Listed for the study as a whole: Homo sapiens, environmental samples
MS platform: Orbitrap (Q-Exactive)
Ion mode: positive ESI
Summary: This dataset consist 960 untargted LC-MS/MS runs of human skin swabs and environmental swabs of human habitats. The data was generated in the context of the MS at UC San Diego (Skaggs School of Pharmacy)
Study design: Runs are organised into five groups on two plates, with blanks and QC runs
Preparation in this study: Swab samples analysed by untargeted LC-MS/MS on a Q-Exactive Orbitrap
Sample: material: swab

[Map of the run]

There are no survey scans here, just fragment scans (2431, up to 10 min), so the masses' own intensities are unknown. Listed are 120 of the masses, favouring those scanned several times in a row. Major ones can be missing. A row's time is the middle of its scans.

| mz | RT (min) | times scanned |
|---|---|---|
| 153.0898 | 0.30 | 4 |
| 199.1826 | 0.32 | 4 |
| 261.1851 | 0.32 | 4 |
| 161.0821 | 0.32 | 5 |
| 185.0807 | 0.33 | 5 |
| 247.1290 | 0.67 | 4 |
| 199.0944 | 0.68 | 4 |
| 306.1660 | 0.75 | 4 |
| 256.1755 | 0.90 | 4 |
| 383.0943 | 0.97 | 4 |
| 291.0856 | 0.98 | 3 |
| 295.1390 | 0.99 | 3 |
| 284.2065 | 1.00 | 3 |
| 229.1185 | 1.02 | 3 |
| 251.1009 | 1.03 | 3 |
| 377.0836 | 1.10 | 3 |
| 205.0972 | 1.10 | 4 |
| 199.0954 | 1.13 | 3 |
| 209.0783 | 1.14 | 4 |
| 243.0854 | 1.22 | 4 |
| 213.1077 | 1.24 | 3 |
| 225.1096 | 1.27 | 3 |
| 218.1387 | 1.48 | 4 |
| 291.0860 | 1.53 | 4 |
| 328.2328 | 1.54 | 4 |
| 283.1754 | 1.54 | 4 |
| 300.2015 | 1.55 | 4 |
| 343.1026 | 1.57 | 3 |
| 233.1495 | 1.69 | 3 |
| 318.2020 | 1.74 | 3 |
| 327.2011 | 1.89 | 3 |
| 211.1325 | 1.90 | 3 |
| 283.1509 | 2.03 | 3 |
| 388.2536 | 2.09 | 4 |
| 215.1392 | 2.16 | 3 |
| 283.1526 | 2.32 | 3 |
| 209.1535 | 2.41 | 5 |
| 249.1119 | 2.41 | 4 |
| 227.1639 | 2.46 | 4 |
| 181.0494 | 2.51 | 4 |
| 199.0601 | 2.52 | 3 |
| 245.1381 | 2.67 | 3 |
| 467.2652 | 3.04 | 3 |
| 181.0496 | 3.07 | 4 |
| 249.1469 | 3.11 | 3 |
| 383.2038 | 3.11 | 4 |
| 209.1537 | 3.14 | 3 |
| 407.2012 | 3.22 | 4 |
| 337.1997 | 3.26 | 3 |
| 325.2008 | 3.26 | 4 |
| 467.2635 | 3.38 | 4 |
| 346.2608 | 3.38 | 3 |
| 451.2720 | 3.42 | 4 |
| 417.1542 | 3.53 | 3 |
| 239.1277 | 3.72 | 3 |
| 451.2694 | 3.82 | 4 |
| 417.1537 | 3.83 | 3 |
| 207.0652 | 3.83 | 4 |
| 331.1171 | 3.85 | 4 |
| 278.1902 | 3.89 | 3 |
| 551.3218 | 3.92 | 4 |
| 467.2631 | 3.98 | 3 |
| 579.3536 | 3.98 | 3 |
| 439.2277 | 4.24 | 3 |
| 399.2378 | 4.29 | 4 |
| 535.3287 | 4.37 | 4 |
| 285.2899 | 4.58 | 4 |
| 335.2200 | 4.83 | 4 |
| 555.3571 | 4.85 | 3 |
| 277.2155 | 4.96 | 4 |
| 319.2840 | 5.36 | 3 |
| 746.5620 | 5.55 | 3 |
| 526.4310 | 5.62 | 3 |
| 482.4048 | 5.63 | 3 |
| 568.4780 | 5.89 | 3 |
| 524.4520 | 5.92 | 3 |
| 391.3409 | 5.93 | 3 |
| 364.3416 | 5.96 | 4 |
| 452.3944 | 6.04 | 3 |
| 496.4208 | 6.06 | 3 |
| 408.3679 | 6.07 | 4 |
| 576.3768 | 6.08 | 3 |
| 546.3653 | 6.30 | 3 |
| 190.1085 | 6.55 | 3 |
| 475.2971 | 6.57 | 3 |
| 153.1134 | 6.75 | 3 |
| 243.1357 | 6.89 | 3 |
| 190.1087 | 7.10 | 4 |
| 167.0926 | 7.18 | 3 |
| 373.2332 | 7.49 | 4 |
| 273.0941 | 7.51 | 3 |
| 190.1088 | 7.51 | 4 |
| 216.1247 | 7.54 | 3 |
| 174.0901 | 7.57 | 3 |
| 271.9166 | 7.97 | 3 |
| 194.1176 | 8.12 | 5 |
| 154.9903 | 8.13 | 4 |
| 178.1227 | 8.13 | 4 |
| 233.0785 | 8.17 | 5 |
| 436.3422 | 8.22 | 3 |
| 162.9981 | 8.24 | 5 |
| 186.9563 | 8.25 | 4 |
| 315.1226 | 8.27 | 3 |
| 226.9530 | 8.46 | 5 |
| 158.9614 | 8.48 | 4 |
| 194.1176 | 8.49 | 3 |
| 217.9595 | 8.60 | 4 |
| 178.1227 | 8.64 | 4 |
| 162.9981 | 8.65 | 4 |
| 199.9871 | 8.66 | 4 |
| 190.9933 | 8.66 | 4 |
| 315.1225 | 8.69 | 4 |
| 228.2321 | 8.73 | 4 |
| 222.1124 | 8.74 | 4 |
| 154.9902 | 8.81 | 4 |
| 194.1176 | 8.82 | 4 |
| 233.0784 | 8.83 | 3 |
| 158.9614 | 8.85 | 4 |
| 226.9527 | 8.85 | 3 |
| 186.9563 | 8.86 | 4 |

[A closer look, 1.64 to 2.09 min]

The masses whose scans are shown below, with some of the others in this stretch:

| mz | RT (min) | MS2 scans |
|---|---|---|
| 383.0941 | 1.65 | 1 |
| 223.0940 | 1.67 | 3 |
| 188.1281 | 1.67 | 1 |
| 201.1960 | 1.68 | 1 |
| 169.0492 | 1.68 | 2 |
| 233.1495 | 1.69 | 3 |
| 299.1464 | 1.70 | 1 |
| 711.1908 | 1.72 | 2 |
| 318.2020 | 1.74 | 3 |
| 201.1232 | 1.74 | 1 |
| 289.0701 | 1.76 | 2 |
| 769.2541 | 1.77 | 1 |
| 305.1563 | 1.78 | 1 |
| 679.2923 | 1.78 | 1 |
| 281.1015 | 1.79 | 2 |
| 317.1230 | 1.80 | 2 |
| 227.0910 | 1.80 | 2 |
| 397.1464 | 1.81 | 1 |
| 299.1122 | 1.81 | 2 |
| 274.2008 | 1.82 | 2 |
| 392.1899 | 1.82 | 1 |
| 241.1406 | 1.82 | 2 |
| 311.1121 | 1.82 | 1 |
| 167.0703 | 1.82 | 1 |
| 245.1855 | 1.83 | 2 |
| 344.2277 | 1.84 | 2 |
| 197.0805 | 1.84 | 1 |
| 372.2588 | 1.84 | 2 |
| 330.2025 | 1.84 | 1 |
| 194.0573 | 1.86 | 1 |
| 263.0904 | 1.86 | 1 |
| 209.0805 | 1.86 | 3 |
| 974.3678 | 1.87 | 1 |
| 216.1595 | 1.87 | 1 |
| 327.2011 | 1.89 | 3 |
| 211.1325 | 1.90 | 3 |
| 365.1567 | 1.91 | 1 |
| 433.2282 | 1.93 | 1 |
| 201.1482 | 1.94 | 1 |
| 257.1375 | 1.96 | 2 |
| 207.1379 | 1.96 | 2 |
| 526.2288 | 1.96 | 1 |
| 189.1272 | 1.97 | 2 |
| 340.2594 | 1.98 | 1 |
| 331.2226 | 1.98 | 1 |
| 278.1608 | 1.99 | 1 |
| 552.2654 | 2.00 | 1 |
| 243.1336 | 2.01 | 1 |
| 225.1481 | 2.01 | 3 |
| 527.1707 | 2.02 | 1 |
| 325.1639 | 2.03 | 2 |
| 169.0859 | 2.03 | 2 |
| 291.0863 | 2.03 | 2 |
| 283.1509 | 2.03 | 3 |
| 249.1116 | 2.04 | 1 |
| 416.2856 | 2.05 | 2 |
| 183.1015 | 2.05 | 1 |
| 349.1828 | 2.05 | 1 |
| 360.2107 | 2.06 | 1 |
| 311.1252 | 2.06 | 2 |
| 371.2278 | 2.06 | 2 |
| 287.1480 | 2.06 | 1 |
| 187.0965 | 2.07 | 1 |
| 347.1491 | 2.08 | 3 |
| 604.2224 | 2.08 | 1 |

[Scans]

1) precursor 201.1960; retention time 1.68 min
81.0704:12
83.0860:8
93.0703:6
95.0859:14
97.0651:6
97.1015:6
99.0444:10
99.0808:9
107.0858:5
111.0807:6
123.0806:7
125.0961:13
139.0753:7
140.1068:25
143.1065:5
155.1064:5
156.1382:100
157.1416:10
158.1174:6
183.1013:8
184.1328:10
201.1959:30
Ion C11H25N2O+, likely [M+H]+ of C11H24N2O; structure open. Estimated probability 0.84.
Possible structures for C11H24N2O [M+H]+ (probability):
  N-[3-(dimethylamino)propyl]hexanamide, CCCCCC(=O)NCCCN(C)C (0.15)
  none of these (0.85)

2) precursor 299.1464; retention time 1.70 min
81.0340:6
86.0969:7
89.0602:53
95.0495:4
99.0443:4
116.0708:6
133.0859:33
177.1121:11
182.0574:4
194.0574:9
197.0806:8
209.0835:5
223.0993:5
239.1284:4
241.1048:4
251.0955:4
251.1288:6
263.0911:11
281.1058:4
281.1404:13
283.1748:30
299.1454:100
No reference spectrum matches. Formula: undetermined. Small ions: 116.0708 C5H10NO2+, 99.0443 C5H7O2+, 89.0602 C4H9O2+, 86.0969 C5H12N+, 81.0340 C5H5O+.

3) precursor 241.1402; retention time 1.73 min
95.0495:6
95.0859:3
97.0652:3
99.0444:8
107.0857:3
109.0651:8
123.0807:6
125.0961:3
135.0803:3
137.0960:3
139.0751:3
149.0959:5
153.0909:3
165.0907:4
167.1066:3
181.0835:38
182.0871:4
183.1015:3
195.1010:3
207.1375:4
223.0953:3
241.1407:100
Best ion formula, uncertain: C11H22NaO4+. Estimated probability 0.59.

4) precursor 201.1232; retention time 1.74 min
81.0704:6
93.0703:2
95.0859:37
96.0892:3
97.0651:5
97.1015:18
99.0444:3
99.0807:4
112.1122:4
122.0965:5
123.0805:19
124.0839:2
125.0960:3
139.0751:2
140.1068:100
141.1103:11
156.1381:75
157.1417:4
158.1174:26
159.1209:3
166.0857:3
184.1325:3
Best ion formula, uncertain: C9H17N2O3+. This scan alone may not settle the call. Estimated probability 0.84.

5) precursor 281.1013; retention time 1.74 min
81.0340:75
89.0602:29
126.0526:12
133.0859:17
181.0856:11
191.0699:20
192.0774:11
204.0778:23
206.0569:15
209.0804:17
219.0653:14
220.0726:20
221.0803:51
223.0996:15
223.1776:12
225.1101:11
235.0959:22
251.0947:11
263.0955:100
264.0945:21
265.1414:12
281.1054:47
Ion C14H17O6+, likely [M+H]+ of C14H16O6; structure open. Estimated probability 0.84.

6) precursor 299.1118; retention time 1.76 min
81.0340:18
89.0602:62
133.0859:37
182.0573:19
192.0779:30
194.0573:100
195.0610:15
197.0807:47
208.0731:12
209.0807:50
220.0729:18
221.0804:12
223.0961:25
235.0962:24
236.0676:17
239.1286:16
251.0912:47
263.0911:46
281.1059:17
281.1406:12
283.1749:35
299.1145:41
Ion C14H19O7+, likely [M+H]+ of C14H18O7; structure open. Estimated probability 0.81.

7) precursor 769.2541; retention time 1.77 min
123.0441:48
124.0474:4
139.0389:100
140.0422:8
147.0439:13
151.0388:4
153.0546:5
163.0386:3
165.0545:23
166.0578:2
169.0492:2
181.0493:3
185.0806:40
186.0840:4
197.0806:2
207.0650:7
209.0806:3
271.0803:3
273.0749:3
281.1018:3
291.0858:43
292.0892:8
Best ion formula, uncertain: C35H45O19+. Estimated probability 0.67.

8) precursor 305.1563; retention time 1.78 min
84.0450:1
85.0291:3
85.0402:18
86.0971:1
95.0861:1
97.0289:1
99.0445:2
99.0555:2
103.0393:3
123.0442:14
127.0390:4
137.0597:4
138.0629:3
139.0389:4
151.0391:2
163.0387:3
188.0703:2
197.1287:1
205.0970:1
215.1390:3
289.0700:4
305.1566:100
Best ion formula, uncertain: C12H26NaO7+. This ion alone may not settle the call.

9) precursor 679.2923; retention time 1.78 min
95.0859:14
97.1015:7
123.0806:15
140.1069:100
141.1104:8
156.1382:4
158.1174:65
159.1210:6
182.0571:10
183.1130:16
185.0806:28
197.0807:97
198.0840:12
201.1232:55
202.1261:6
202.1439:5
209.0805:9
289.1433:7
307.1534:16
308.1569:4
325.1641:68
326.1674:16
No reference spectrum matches. Tentative formulas, best first: C29H47N2O16+ 0.41. Small ions: 97.1015 C7H13+, 95.0859 C7H11+.

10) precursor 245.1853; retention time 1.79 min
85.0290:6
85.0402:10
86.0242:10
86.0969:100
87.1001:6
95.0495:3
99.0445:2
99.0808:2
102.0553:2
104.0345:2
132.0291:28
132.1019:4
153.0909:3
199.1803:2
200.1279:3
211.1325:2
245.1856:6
Tentatively Leucylleucine, CC(C)CC(N)C(=O)NC(CC(C)C)C(=O)O or a related isomer (C12H24N2O3, [M+H]+). Estimated probability 0.53. Class: Carboxylic acids and derivatives.

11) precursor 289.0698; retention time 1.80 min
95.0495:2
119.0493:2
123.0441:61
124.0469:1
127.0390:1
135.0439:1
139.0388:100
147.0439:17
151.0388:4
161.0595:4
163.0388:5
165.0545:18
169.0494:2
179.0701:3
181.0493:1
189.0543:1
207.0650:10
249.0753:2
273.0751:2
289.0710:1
Ion C15H13O6+, likely [M+H]+ of C15H12O6; structure open. Estimated probability 0.80. Class: Flavonoids.
Possible structures (probability):
  O=C1C=CC(C2Oc3cc(O)cc(O)c3CC2O)=CC1=O as [M+H]+ (0.18)
  Epigallocatechin, Oc1cc(O)c2c(c1)OC(c1cc(O)c(O)c(O)c1)C(O)C2 as [M+H-H2O]+ (0.05)
  Oc1ccc2c(c1)OC1c3c(O)cc(O)cc3OC2C1O as [M+H]+ (0.03)
  none of these (0.74)

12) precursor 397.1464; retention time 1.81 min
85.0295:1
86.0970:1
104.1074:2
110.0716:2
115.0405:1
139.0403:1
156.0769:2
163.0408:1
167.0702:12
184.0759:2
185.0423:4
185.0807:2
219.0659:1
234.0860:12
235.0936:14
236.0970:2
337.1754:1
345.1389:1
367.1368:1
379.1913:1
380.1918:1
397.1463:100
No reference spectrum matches. Formula: undetermined. Precursor loses CH2O to 367.1368, C6H10O5 to 235.0936. Small ions: 104.1074 C5H14NO+, 86.0970 C5H12N+.

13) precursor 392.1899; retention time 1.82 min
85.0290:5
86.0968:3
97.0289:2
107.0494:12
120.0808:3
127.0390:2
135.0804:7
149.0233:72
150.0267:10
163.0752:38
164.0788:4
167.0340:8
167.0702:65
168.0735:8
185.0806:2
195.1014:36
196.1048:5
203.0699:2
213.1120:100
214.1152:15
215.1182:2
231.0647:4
Tentatively Dihydrosyringin, COc1cc(CCCO)cc(OC)c1OC1OC(CO)C(O)C(O)C1O or a related isomer (C17H26O9, [M+NH4]+). Estimated probability 0.62. Class: Organooxygen compounds.

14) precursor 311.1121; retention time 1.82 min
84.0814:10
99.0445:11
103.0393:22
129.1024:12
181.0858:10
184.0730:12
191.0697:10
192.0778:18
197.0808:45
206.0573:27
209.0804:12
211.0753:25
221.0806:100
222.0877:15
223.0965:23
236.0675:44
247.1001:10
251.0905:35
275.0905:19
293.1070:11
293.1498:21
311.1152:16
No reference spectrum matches. Tentative formulas, best first: C15H19O7+ 0.88. The first would be C15H18O7 as [M+H]+. Precursor loses 2 H2O to 275.0905, C2H4O2 to 251.0905. Small ions: 103.0393 C4H7O3+, 99.0445 C5H7O2+.

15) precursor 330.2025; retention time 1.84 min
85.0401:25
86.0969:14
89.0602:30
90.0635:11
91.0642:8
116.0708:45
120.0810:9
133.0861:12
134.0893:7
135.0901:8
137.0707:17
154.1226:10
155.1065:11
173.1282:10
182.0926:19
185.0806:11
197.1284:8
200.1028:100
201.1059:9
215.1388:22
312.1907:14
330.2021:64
Best ion formula, uncertain: C15H28N3O5+. This scan alone may not settle the call. Estimated probability 0.72.

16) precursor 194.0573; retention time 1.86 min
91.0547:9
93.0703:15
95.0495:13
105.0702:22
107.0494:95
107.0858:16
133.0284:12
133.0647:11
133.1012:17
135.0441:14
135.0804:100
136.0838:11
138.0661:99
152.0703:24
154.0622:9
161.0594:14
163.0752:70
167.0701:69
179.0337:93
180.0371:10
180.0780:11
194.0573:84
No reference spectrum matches. Formula: undetermined. Small ions: 138.0661 C6H8N3O+, 95.0495 C6H7O+, 91.0547 C7H7+.

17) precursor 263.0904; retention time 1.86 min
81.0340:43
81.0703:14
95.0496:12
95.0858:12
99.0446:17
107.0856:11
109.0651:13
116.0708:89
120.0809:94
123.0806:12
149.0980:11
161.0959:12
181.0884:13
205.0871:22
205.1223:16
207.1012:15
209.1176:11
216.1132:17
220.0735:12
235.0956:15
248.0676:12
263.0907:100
Comes out with scan 5, and together they fit one molecule, C14H16O6, as [M+H]+ there and [M+H-H2O]+ here. Going by this scan only: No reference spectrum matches. Formula: undetermined. Precursor loses CO to 235.0956. Small ions: 120.0809 C8H10N+, 116.0708 C5H10NO2+, 99.0446 C5H7O2+, 81.0703 C6H9+, 81.0340 C5H5O+.

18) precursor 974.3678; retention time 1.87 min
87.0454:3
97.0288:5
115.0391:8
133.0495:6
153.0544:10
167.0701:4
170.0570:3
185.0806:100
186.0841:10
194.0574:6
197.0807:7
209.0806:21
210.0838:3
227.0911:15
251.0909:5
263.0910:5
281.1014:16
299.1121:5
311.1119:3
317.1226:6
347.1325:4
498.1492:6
Best ion formula, uncertain: C40H64NO26+. Estimated probability 0.67.

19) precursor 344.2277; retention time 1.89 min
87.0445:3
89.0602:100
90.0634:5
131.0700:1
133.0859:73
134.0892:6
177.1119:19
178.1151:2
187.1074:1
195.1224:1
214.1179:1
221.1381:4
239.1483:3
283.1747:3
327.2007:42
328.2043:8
[M+NH4]+ of C14H30O8: heptaethylene glycol, OCCOCCOCCOCCOCCOCCOCCO. Estimated probability 0.96. Class: Organooxygen compounds.
Possible structures for C14H30O8 [M+NH4]+ (probability):
  heptaethylene glycol, OCCOCCOCCOCCOCCOCCOCCO (0.96)
  none of these (0.04)

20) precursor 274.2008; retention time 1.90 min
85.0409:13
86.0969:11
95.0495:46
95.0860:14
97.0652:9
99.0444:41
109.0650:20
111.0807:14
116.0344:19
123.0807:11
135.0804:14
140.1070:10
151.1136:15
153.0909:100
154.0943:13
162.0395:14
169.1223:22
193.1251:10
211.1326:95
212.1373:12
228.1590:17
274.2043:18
Best ion formula, uncertain: C14H28NO4+. Estimated probability 0.69.

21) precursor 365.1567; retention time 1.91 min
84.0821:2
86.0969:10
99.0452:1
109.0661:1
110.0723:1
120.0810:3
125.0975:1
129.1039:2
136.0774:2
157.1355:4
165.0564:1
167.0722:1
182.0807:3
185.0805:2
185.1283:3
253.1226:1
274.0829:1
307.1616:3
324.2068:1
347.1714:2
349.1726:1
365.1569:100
Comes out with scan 19, and the two masses fit one molecule, C14H30O8, as [M+NH4]+ there and [M+K]+ here. From this scan alone: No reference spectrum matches. Formula: undetermined. Small ions: 120.0810 C8H10N+, 86.0969 C5H12N+.

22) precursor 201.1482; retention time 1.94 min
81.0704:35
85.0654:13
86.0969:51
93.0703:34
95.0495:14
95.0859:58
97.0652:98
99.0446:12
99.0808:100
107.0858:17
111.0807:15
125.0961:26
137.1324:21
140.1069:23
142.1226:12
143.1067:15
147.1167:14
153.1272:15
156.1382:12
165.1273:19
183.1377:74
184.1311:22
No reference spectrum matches. Formula: undetermined. Precursor loses H2O to 183.1377, 2 H2O to 165.1273, 3 H2O to 147.1167, CH2O2 + H2O to 137.1324. Small ions: 137.1324 C10H17+, 99.0808 C6H11O+, 97.0652 C6H9O+, 95.0859 C7H11+, 81.0704 C6H9+.

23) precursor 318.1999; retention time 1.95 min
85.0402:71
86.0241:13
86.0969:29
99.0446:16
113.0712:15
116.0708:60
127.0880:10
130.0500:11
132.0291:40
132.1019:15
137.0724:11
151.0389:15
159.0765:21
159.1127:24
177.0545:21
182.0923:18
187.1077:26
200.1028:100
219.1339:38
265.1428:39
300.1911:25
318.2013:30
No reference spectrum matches. Formula: undetermined. Small ions: 116.0708 C5H10NO2+, 113.0712 C5H9N2O+, 99.0446 C5H7O2+, 86.0969 C5H12N+, 85.0402 C3H5N2O+.

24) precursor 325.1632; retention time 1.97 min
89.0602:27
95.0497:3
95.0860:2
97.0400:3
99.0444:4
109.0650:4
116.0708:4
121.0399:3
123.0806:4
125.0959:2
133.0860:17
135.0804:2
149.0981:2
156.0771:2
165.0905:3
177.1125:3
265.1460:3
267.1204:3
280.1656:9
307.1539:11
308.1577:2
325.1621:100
Best ion formula, uncertain: C15H26NaO6+. Estimated probability 0.56.

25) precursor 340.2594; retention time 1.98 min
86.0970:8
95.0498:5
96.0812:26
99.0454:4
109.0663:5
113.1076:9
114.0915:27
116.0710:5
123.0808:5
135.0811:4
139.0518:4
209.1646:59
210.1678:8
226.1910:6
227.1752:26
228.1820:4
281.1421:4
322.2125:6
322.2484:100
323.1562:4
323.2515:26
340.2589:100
[M+H]+ of C18H33N3O3; best candidate, uncertain: O=C1CCCCCNC(=O)CCCCCNC(=O)CCCCCN1. Estimated probability 0.51.
Possible structures (probability):
  O=C1CCCCCNC(=O)CCCCCNC(=O)CCCCCN1 as [M+H]+ (0.51)
  6-[6-(6-aminohexanoylamino)hexanoylamino]hexanoic acid, NCCCCCC(=O)NCCCCCC(=O)NCCCCCC(=O)O as [M+H-H2O]+ (0.04)
  none of these (0.45)

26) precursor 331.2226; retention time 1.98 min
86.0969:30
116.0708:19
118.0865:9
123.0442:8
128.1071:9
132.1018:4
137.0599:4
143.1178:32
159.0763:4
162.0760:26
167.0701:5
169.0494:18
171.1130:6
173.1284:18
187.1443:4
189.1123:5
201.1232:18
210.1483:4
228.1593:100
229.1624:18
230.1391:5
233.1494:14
Best ion formula, uncertain: C16H31N2O5+. The call may need more than this one scan. Estimated probability 0.59.
Possible structures for C16H30N2O5 [M+H]+ (probability):
  NC(CCCCNC(=O)CCCCCCCCC(=O)O)C(=O)O (in silico) (0.06)
  NCCCCC(NC(=O)CCCCCCCCC(=O)O)C(=O)O (in silico) (0.04)
  none of these (0.90)

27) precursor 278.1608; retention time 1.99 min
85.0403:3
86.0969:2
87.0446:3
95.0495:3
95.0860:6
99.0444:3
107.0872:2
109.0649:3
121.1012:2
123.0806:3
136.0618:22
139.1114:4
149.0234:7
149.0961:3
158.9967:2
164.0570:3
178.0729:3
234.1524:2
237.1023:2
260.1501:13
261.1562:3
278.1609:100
Best ion formula, uncertain: C12H24NO6+. This ion alone may not settle the call. Estimated probability 0.59.

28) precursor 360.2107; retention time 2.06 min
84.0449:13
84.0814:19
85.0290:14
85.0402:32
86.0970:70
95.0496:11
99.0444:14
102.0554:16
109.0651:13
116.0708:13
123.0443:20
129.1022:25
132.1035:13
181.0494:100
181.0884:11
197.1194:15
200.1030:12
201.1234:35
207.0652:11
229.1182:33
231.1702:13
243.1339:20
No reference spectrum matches. Formula: undetermined. Small ions: 123.0443 C7H7O2+, 102.0554 C4H8NO2+, 86.0970 C5H12N+, 85.0402 C3H5N2O+, 84.0814 C5H10N+.

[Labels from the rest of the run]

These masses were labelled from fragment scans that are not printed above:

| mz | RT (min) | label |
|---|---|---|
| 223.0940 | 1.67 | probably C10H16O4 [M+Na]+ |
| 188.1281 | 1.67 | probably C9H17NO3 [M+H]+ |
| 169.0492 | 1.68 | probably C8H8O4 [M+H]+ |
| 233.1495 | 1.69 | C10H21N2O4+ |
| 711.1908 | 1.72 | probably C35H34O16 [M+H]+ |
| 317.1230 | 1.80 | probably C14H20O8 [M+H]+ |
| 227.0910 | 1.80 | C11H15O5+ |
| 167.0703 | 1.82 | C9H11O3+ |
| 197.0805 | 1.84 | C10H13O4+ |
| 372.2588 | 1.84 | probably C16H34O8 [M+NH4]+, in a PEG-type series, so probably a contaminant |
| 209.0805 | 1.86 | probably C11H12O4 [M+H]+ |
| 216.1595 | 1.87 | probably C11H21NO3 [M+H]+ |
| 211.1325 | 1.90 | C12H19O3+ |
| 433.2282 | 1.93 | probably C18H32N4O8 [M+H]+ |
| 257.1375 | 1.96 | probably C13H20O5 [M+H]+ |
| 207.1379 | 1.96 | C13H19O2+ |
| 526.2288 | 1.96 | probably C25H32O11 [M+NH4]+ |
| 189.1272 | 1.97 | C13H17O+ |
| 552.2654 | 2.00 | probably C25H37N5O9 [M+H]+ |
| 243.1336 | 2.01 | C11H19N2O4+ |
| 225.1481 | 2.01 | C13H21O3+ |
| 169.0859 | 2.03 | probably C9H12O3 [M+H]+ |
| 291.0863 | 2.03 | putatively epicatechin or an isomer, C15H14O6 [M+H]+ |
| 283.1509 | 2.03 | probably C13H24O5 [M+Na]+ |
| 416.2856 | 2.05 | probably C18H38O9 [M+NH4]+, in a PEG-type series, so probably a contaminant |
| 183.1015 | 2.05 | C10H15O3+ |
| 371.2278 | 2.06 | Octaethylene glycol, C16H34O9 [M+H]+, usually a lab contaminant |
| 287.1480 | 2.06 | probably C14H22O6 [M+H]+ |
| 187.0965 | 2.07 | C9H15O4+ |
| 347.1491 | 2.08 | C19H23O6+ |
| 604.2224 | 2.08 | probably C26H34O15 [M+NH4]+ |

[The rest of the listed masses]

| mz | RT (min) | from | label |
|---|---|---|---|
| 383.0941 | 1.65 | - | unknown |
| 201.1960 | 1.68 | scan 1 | probably C11H24N2O [M+H]+ |
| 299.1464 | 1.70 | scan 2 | unknown |
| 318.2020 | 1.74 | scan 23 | unknown |
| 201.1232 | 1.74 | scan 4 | tentatively C9H17N2O3+ |
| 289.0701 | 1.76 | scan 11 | probably C15H12O6 [M+H]+ |
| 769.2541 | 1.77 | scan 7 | tentatively C35H45O19+ |
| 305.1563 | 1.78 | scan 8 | tentatively C12H26NaO7+ |
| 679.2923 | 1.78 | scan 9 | unknown |
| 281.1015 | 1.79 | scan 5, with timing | probably [M+H-2H2O]+ of the molecule that gives 317.1230 (C14H20O8) |
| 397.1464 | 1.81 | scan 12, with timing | probably [M+Na]+ of the molecule that gives 392.1899 (tentatively Dihydrosyringin or an isomer) |
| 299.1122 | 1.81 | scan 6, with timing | probably [M+H-H2O]+ of the molecule that gives 317.1230 (C14H20O8) |
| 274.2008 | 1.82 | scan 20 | tentatively C14H28NO4+ |
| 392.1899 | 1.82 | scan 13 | tentatively Dihydrosyringin or an isomer, C17H26O9 [M+NH4]+ |
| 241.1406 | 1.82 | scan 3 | tentatively C11H22NaO4+ |
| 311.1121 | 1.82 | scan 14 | unknown |
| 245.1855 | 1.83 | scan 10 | tentatively Leucylleucine or an isomer, C12H24N2O3 [M+H]+ |
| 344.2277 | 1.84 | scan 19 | heptaethylene glycol, C14H30O8 [M+NH4]+, usually a lab contaminant |
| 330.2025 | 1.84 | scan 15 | tentatively C15H28N3O5+ |
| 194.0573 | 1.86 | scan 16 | unknown |
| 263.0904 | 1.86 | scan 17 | unknown |
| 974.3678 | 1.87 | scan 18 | tentatively C40H64NO26+ |
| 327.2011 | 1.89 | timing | probably [M+H]+ of the molecule that gives 344.2277 (heptaethylene glycol), usually a lab contaminant |
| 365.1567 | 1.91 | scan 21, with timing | probably [M+K]+ of the molecule that gives 344.2277 (heptaethylene glycol), usually a lab contaminant |
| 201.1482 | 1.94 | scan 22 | unknown |
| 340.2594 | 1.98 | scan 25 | tentatively O=C1CCCCCNC(=O)CCCCCNC(=O)CCCCCN1, C18H33N3O3 [M+H]+, usually a lab contaminant |
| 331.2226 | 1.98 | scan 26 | tentatively C16H31N2O5+ |
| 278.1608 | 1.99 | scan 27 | tentatively C12H24NO6+ |
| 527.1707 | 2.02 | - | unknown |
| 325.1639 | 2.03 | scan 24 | tentatively C15H26NaO6+ |
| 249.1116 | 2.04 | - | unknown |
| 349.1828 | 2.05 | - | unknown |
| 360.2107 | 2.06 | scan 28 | unknown |
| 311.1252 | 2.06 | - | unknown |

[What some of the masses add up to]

- At 1.80 min, 3 masses probably come from one molecule, C14H20O8: 317.1230 [M+H]+, 299.1122 [M+H-H2O]+ and 281.1015 [M+H-2H2O]+.
- At 1.82 min, 2 masses probably come from one molecule, tentatively Dihydrosyringin or an isomer (C17H26O9): 392.1899 [M+NH4]+ and 397.1464 [M+Na]+.
- At 1.84 min, 3 masses probably come from one molecule, heptaethylene glycol (C14H30O8), usually a lab contaminant: 344.2277 [M+NH4]+, 327.2011 [M+H]+ and 365.1567 [M+K]+.